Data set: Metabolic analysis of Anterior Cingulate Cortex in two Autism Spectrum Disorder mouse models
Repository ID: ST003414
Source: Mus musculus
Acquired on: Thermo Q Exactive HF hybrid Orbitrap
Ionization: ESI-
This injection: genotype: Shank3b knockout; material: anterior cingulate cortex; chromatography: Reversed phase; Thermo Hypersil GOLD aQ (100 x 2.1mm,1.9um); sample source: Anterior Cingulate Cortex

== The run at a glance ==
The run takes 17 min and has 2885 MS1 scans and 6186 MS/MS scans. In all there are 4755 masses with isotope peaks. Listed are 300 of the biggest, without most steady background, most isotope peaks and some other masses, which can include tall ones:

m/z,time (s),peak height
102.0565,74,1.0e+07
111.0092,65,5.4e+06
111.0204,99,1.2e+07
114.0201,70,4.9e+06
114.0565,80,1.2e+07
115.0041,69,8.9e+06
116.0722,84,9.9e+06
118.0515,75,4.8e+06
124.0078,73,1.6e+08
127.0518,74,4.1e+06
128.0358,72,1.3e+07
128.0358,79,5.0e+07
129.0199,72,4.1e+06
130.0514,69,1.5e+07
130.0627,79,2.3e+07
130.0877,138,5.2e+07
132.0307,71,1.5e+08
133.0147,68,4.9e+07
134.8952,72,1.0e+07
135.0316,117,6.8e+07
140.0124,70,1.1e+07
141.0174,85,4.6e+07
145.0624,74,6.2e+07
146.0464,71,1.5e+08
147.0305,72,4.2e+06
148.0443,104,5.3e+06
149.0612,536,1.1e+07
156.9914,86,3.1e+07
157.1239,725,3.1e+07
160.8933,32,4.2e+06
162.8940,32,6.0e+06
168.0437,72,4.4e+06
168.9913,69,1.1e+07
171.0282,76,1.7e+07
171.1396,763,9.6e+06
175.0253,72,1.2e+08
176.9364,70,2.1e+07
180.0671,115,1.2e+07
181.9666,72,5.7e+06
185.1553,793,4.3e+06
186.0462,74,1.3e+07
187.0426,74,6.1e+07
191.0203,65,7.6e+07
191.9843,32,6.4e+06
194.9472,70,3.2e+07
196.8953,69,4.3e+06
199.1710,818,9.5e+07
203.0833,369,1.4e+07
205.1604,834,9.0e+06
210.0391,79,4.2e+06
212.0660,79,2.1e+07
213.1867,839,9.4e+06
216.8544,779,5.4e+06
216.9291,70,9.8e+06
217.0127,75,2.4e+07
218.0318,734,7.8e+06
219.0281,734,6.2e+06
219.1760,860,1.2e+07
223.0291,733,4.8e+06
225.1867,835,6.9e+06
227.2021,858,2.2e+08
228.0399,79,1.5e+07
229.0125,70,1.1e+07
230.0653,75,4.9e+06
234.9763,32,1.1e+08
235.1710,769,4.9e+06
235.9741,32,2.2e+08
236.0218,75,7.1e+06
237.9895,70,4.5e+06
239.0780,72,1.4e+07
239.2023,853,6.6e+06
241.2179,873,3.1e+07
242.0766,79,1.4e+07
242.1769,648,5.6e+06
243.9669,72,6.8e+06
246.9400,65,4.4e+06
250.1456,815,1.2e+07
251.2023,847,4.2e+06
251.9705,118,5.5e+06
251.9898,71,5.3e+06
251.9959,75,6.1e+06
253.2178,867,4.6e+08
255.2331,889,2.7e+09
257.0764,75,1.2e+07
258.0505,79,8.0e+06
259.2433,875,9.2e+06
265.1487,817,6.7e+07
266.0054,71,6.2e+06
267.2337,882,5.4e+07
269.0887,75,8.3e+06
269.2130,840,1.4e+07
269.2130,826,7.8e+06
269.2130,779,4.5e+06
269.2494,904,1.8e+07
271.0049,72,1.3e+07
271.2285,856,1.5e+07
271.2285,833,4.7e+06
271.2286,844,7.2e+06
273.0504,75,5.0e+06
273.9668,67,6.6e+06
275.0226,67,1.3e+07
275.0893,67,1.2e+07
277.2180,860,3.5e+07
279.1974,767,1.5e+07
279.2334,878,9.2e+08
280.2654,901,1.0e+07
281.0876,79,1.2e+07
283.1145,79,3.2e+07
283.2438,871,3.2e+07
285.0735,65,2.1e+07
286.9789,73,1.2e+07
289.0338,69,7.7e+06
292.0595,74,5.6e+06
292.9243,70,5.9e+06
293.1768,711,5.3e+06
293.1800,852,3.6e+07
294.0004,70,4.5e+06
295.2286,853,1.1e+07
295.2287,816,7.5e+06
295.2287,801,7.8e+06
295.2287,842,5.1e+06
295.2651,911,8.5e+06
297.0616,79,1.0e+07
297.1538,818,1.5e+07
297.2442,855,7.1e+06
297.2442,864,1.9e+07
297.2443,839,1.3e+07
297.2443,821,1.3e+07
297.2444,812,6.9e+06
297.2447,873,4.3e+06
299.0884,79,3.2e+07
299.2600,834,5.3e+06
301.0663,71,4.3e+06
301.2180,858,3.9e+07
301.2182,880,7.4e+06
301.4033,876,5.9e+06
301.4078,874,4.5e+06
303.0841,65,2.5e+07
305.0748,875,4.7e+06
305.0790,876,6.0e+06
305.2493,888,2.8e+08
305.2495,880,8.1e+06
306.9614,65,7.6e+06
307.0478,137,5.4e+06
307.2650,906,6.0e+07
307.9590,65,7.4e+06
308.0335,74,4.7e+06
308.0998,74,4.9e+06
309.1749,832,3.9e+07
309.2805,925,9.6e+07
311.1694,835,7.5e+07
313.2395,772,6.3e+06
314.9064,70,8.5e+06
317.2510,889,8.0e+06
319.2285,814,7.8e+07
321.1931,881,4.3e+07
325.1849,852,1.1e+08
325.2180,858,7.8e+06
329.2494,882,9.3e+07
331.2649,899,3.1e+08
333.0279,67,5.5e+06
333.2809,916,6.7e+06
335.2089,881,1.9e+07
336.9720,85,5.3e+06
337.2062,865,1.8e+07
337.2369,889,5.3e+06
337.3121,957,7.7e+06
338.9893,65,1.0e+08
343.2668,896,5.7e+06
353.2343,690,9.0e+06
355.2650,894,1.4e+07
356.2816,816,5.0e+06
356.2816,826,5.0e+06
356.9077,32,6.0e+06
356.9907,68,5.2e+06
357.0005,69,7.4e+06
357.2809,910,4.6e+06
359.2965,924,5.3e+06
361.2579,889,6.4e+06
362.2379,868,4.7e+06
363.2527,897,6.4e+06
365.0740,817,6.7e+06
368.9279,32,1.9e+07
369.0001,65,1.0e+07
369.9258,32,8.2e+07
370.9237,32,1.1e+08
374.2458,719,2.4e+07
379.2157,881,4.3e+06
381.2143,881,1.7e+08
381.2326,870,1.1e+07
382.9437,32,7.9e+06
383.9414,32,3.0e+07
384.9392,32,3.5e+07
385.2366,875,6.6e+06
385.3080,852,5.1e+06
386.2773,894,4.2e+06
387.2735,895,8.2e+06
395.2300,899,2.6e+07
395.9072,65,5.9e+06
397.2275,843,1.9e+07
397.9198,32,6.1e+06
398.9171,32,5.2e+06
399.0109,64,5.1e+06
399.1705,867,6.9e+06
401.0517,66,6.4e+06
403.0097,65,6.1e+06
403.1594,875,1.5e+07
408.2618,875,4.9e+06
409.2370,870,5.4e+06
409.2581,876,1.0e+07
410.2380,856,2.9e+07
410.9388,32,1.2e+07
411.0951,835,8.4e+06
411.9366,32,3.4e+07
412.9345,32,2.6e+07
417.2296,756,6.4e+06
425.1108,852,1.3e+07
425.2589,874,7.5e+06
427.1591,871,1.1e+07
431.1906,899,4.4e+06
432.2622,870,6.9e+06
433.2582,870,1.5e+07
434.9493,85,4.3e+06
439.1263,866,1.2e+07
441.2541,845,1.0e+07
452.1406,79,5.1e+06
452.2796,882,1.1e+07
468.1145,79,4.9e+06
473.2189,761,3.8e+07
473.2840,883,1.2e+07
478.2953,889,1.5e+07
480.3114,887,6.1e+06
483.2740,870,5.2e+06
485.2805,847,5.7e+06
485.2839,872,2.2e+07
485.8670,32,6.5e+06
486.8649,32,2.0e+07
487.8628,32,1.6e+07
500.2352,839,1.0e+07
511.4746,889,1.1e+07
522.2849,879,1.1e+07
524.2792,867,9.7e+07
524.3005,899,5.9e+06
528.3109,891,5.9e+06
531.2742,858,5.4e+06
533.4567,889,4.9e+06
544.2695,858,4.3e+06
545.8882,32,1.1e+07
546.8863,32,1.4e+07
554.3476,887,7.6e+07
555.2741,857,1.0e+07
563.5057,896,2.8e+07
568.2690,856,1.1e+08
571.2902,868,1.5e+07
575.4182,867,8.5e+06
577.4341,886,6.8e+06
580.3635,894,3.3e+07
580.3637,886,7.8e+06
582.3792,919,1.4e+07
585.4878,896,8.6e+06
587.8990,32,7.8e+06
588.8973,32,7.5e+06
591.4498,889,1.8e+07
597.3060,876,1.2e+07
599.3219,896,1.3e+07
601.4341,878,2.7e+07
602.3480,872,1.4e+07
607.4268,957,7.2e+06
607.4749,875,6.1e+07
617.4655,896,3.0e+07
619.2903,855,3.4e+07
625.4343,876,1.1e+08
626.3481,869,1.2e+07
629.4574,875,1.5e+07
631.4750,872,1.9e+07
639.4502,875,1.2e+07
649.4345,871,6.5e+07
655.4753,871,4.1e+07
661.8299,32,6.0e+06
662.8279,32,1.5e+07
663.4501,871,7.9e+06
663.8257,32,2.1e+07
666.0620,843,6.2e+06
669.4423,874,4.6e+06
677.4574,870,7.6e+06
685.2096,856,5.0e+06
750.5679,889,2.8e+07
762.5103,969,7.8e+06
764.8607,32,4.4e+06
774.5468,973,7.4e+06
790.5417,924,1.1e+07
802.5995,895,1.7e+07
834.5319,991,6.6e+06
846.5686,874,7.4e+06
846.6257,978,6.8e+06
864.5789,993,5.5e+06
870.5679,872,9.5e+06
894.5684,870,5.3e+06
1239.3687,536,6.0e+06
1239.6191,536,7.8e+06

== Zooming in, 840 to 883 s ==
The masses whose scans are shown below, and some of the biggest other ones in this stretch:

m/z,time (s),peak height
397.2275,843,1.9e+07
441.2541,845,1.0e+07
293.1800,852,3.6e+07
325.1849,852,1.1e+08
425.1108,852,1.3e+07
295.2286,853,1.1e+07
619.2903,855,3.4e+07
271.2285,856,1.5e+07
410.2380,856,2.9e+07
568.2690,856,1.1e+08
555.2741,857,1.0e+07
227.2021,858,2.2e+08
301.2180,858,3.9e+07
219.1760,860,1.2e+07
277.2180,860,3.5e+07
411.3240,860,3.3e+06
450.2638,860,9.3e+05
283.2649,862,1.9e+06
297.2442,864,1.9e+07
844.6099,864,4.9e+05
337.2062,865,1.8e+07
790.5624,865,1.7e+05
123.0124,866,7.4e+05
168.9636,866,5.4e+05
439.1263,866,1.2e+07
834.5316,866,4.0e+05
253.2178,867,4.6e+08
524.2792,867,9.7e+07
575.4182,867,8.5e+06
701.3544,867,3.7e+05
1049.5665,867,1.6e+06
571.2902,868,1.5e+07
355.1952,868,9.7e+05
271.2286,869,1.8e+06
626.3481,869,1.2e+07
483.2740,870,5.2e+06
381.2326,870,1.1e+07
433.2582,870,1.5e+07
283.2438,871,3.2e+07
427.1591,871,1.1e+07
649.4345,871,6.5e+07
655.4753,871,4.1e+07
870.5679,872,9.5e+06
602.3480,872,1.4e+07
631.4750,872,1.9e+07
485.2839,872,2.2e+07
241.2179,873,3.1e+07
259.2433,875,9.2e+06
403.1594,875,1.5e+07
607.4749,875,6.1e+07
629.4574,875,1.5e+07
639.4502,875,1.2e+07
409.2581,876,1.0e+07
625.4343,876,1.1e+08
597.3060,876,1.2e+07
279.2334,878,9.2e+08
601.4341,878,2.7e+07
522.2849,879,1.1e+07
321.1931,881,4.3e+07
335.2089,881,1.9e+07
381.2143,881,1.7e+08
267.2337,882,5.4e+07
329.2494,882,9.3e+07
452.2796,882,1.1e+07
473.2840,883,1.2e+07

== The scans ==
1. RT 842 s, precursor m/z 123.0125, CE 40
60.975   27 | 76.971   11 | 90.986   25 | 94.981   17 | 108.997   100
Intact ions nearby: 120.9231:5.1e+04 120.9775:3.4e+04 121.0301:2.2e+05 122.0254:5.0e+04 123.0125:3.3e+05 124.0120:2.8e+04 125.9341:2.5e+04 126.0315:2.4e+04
Best ion formula, uncertain: C3H7O3S-. Confidence 0.63.
Peaks: 60.975 = CHOS- (C2H6O2 lost) | 76.971 = CHO2S- (C2H6O lost) | 90.986 = C2H3O2S- (CH4O lost) | 94.981 = CH3O3S- (C2H4 lost) | 108.997 = C2H5O3S- (CH2 lost)

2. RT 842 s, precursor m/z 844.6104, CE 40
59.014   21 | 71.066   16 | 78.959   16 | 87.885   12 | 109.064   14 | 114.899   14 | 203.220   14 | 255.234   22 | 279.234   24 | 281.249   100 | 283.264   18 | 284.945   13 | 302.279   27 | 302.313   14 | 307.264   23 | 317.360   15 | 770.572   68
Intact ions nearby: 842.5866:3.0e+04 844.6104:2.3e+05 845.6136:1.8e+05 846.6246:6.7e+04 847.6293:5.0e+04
Level 3: PC 18:1_18:1 | C44H84NO8P | [M+CH3COO]-.
Peaks: 59.014 = C2H3O2- | 78.959 = O3P- | 255.234 = C16H31O2- | 279.234 = C18H31O2- | 281.249 = C18H33O2- | 307.264 = C20H35O2- | 770.572 = C43H81NO8P- (C3H6O2 lost)

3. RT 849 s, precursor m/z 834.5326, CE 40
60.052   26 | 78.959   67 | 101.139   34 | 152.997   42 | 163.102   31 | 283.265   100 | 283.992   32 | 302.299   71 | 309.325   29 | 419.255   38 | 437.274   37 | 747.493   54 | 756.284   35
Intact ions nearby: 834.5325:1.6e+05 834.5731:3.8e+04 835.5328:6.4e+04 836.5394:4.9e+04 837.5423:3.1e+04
Ion C46H77NO10P-, likely [M-H]- of C46H78NO10P; structure open. Confidence 0.96. Likely class: Glycerophospholipids.
Peaks: 78.959 = O3P- | 152.997 = C3H6O5P- | 283.265 = C18H35O2- | 437.274 = C31H35NO-•

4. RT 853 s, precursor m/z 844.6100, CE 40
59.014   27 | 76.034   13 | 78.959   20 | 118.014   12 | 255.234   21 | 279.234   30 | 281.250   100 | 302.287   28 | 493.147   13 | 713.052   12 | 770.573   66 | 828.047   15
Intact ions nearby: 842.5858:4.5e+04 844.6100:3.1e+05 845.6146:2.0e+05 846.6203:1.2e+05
PC 18:1_18:1, C44H84NO8P, [M+CH3COO]-; phosphatidylcholine by its class-specific fragments.
Peaks: 59.014 = C2H3O2- | 78.959 = O3P- | 118.014 = C3H4NO4- | 255.234 = C16H31O2- | 279.234 = C18H31O2- | 281.250 = C18H33O2- | 302.287 = C21H36N- | 770.573 = C43H81NO8P- (C3H6O2 lost)

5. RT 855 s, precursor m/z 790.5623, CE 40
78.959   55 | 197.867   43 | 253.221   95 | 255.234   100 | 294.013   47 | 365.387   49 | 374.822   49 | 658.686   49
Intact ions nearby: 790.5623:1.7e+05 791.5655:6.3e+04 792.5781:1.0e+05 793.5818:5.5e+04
Ion C42H81NO10P-, likely [M+CH3COO]- of C40H78NO8P; structure open. Much of the strong signal is not assigned to this ion.

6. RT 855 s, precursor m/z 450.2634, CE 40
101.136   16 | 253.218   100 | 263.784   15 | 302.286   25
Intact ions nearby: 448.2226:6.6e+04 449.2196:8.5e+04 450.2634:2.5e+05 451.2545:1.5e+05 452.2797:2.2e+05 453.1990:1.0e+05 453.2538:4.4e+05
Probably LPE 16:1, C21H42NO7P, as [M-H]-. Confidence 0.81.
Peaks: 253.218 = C16H29O2-

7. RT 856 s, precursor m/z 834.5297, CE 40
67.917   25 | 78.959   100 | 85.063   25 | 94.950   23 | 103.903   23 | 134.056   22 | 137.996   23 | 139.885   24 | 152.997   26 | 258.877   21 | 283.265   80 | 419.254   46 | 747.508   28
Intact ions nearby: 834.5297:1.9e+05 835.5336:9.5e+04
Ion C46H77NO10P-, likely [M-H]- of C46H78NO10P; structure open.

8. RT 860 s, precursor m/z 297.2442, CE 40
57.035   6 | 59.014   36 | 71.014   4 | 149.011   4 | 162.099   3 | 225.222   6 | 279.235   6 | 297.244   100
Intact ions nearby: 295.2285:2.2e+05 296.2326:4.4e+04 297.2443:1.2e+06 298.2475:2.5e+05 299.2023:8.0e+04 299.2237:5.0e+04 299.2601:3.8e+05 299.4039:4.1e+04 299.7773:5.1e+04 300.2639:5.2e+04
Ion formula C18H33O3-; adduct and structure open. Confidence 1.00. Likely class: Fatty Acyls.
Peaks: 57.035 = C3H5O- | 59.014 = C2H3O2- | 71.014 = C3H3O2- | 297.244 = C18H33O3- (precursor)

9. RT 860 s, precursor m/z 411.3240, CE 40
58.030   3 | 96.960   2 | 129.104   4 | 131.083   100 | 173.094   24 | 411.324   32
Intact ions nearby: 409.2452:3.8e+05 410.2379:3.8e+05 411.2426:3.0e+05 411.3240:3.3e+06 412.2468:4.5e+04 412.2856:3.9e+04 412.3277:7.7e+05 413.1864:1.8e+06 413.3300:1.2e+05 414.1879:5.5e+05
Ion C23H43N2O4-, likely [M-H]- of C23H44N2O4; structure open. Confidence 0.99. Likely class: Carboxylic acids and derivatives.
Peaks: 129.104 = C6H13N2O- | 131.083 = C5H11N2O2- | 173.094 = C7H13N2O3- | 411.324 = C23H43N2O4- (precursor)

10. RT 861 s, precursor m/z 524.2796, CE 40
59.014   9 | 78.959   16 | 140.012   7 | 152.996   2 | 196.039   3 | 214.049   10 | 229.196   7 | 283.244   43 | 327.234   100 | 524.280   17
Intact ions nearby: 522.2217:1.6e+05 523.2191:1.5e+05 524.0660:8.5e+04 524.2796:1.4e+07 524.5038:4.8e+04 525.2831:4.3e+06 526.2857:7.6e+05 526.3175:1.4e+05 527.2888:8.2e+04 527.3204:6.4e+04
Lipid: LPE 22:6 (C27H44NO7P, [M-H]-).
Peaks: 59.014 = C2H3O2- | 78.959 = O3P- | 140.012 = C2H7NO4P- | 214.049 = C5H13NO6P- | 229.196 = C17H25- | 283.244 = C21H31- | 327.234 = C22H31O2- | 524.280 = C27H43NO7P- (precursor)

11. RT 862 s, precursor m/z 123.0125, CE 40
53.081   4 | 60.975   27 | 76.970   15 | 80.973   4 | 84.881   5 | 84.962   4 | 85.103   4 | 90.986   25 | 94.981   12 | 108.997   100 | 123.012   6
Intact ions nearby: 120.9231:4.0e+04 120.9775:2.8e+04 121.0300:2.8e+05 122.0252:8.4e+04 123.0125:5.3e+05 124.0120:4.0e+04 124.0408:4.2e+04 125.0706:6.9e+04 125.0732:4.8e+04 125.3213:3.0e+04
Best ion formula, uncertain: C3H7O3S-. Confidence 0.63.
Peaks: 60.975 = CHOS- (C2H6O2 lost) | 76.970 = CHO2S- (C2H6O lost) | 90.986 = C2H3O2S- (CH4O lost) | 94.981 = CH3O3S- (C2H4 lost) | 108.997 = C2H5O3S- (CH2 lost) | 123.012 = C3H7O3S- (precursor)

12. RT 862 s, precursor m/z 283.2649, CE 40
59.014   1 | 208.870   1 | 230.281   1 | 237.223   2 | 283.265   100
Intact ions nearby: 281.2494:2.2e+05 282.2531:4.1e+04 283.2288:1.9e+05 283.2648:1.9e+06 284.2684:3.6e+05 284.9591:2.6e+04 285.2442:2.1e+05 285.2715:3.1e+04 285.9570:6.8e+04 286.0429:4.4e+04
Ion formula C18H35O2-; adduct and structure open. May be an in-source fragment. Confidence 1.00.
Peaks: 59.014 = C2H3O2- | 237.223 = C16H29O- (C2H6O lost) | 283.265 = C18H35O2- (precursor)

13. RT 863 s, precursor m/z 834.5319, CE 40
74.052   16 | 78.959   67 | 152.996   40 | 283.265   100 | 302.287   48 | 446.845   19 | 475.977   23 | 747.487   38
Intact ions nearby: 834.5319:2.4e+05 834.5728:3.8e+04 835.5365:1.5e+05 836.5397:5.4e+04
Ion C46H77NO10P-, likely [M-H]- of C46H78NO10P; structure open. Confidence 0.97. Likely class: Glycerophospholipids.
Peaks: 78.959 = O3P- | 152.996 = C3H6O5P- | 283.265 = C18H35O2- | 302.287 = C21H36N-

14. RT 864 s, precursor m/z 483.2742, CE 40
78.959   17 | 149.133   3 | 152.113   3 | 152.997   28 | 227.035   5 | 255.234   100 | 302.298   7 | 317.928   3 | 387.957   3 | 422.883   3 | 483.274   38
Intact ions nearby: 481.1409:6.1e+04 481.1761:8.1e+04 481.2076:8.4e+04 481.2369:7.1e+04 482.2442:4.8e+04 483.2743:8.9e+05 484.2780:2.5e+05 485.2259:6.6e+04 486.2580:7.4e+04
Tentatively the lipid LPG 16:0 (C22H45O9P, [M-H]-). Confidence 0.63.
Peaks: 78.959 = O3P- | 152.997 = C3H6O5P- | 255.234 = C16H31O2- | 483.274 = C22H44O9P- (precursor)

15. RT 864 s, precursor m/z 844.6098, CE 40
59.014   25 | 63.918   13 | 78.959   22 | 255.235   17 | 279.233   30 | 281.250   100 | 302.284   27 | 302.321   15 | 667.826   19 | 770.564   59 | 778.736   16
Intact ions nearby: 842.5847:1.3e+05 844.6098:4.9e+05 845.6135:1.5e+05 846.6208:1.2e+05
Ion formula C46H87NO10P-; adduct and structure open. Confidence 0.98. Likely class: Glycerophospholipids.
Peaks: 59.014 = C2H3O2- | 78.959 = O3P- | 255.235 = C16H31O2- | 279.233 = C18H31O2- | 281.250 = C18H33O2-

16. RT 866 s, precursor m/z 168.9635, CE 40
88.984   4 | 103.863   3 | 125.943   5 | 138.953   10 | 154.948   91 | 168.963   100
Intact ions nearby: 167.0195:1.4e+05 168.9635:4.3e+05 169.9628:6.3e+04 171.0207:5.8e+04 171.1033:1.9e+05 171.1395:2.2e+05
Reads as inorganic or metal-containing ion. Confidence 0.65.

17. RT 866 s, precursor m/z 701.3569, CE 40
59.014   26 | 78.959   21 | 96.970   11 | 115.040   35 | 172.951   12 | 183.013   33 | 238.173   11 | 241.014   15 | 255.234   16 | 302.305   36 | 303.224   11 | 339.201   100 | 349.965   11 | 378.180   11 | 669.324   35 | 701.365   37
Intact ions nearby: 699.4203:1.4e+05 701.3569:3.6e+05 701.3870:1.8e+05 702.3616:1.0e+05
Formula: undetermined. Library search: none.

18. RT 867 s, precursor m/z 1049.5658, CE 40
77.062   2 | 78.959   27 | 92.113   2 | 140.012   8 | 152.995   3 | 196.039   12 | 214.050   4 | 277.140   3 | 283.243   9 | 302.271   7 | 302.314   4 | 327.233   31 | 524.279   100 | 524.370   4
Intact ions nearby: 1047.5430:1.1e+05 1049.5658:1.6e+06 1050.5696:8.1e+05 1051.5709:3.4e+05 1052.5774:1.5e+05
Elutes with scan 10, and together they fit one molecule, C27H44NO7P, as [M-H]- there and [2M-H]- here. The ion is then C54H87N2O14P2-.

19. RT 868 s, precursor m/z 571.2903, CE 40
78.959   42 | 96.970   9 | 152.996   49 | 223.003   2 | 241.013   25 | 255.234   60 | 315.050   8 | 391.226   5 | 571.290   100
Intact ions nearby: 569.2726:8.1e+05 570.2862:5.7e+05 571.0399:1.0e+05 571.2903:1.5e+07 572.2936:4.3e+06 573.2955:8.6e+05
Fragments are those of a lysophosphatidylinositol. Mass fits LPI 16:0, C25H49O12P, as [M-H]-.
Peaks: 78.959 = O3P- | 96.970 = H2O4P- | 152.996 = C3H6O5P- | 241.013 = C6H10O8P- | 255.234 = C16H31O2- | 315.050 = C9H16O10P- | 391.226 = C19H36O6P- | 571.290 = C25H48O12P- (precursor)

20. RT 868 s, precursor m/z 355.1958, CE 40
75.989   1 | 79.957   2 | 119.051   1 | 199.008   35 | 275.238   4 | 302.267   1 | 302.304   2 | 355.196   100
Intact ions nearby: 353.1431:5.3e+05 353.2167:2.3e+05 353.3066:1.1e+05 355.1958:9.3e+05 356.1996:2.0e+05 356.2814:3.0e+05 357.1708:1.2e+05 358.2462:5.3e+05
Ion C19H31O4S-, likely [M-H]- of C19H32O4S; structure open. Confidence 0.92.
Peaks: 199.008 = C8H7O4S- | 275.238 = C19H31O- (SO3 lost) | 355.196 = C19H31O4S- (precursor)

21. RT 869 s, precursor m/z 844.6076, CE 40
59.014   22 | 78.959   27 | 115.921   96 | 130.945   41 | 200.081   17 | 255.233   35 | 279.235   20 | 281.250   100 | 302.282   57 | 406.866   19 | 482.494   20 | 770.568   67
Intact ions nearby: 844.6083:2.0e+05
Lipid: PC 18:1_18:1 (C44H84NO8P, [M+CH3COO]-). Chain lengths come from the fragments; sn-positions and double-bond positions are open.
Peaks: 59.014 = C2H3O2- | 78.959 = O3P- | 255.233 = C16H31O2- | 281.250 = C18H33O2-

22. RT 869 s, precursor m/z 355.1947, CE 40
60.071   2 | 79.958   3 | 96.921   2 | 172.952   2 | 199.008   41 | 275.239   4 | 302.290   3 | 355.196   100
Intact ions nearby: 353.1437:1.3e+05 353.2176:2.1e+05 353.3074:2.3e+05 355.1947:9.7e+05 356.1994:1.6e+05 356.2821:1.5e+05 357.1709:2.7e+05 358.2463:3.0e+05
Ion C19H31O4S-, likely [M-H]- of C19H32O4S; structure open. Confidence 0.92.
Peaks: 199.008 = C8H7O4S- | 275.239 = C19H31O- (SO3 lost) | 355.196 = C19H31O4S- (precursor)

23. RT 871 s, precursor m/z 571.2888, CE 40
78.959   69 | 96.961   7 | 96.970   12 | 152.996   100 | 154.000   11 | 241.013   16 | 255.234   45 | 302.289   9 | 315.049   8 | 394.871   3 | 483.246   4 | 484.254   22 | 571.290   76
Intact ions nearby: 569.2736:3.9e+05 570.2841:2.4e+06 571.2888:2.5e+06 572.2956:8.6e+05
[M-H]- of LPI 16:0, C25H49O12P (rule-based lipid annotation).
Peaks: 78.959 = O3P- | 96.970 = H2O4P- | 152.996 = C3H6O5P- | 241.013 = C6H10O8P- | 255.234 = C16H31O2- | 315.049 = C9H16O10P- | 571.290 = C25H48O12P- (precursor)

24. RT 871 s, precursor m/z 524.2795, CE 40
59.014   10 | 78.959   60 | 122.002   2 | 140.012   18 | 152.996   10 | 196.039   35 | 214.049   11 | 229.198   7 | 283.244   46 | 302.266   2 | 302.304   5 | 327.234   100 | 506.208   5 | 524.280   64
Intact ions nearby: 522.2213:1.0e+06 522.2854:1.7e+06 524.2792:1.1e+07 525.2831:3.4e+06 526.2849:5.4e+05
LPE 22:6, C27H44NO7P, [M-H]-; lysophosphatidylethanolamine by its class-specific fragments.
Peaks: 59.014 = C2H3O2- | 78.959 = O3P- | 140.012 = C2H7NO4P- | 152.996 = C3H6O5P- | 196.039 = C5H11NO5P- | 214.049 = C5H13NO6P- | 229.198 = C17H25- | 283.244 = C21H31- | 327.234 = C22H31O2- | 524.280 = C27H43NO7P- (precursor)

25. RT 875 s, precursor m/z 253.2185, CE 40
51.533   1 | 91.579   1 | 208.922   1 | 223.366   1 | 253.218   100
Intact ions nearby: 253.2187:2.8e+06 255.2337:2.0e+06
Ion formula C16H29O2-; adduct and structure open. This scan alone may not settle the call.

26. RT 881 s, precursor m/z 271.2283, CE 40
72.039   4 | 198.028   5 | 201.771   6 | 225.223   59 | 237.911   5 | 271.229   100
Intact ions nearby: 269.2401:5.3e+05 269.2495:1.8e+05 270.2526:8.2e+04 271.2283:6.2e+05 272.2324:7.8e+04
Ion formula C16H31O3-; adduct and structure open. Confidence 1.00.
Peaks: 225.223 = C15H29O- (CH2O2 lost) | 271.229 = C16H31O3- (precursor)

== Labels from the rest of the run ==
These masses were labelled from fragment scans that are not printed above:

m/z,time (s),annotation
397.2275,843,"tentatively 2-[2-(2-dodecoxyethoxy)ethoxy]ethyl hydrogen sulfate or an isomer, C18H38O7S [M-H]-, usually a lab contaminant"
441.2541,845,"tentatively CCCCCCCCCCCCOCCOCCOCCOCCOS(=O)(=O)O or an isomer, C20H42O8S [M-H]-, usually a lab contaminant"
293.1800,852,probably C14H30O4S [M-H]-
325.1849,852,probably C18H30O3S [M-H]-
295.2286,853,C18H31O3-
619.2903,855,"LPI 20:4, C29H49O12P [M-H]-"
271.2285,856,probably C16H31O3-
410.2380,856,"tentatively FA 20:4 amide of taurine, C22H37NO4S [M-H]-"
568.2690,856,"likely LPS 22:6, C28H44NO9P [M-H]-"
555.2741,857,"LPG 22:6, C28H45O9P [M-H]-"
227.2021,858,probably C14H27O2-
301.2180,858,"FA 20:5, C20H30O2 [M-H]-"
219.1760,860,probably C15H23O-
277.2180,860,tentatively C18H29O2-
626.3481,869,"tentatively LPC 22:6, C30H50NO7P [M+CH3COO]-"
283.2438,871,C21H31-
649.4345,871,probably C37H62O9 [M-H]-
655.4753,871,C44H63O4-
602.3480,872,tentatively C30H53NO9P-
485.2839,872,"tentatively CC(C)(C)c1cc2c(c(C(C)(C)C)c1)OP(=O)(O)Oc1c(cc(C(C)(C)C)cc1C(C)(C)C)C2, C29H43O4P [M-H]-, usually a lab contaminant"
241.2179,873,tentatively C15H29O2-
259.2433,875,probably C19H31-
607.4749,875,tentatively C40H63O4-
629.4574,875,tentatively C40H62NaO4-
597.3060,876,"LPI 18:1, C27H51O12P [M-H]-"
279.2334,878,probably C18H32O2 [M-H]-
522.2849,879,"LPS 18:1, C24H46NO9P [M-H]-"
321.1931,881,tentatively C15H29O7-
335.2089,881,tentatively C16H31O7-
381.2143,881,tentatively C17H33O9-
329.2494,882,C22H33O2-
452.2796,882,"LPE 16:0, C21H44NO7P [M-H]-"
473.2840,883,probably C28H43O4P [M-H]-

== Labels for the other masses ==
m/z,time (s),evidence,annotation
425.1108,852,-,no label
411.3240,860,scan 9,probably C23H44N2O4 [M-H]-
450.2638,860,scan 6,"likely LPE 16:1, C21H42NO7P [M-H]-"
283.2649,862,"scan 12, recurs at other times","C18H35O2- (perhaps background, or a peak's tail)"
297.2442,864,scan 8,C18H33O3-
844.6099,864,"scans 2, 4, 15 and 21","PC 18:1_18:1, C44H84NO8P [M+CH3COO]-"
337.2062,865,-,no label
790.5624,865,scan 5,probably C40H78NO8P [M+CH3COO]- (the spectrum may be mixed)
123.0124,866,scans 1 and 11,tentatively C3H7O3S-
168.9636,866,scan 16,probably an inorganic or metal-containing ion
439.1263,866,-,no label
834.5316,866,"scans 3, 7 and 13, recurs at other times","probably C46H78NO10P [M-H]- (perhaps background, or a peak's tail)"
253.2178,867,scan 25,probably C16H29O2-
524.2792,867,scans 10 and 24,"LPE 22:6, C27H44NO7P [M-H]-"
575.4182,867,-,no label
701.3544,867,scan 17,no label
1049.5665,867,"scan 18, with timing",probably [2M-H]- of the molecule that gives 524.2792 (LPE 22:6)
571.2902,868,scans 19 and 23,"LPI 16:0, C25H49O12P [M-H]-"
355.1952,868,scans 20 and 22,probably C19H32O4S [M-H]-
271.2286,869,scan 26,C16H31O3-
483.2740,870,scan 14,"tentatively LPG 16:0, C22H45O9P [M-H]-"
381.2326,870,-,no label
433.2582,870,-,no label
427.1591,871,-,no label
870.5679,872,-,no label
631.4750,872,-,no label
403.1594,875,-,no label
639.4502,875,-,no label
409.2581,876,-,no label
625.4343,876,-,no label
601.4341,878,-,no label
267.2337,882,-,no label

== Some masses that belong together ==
- At 867 s, 2 masses probably come from one molecule, LPE 22:6 (C27H44NO7P): 524.2792 [M-H]- and 1049.5665 [2M-H]-.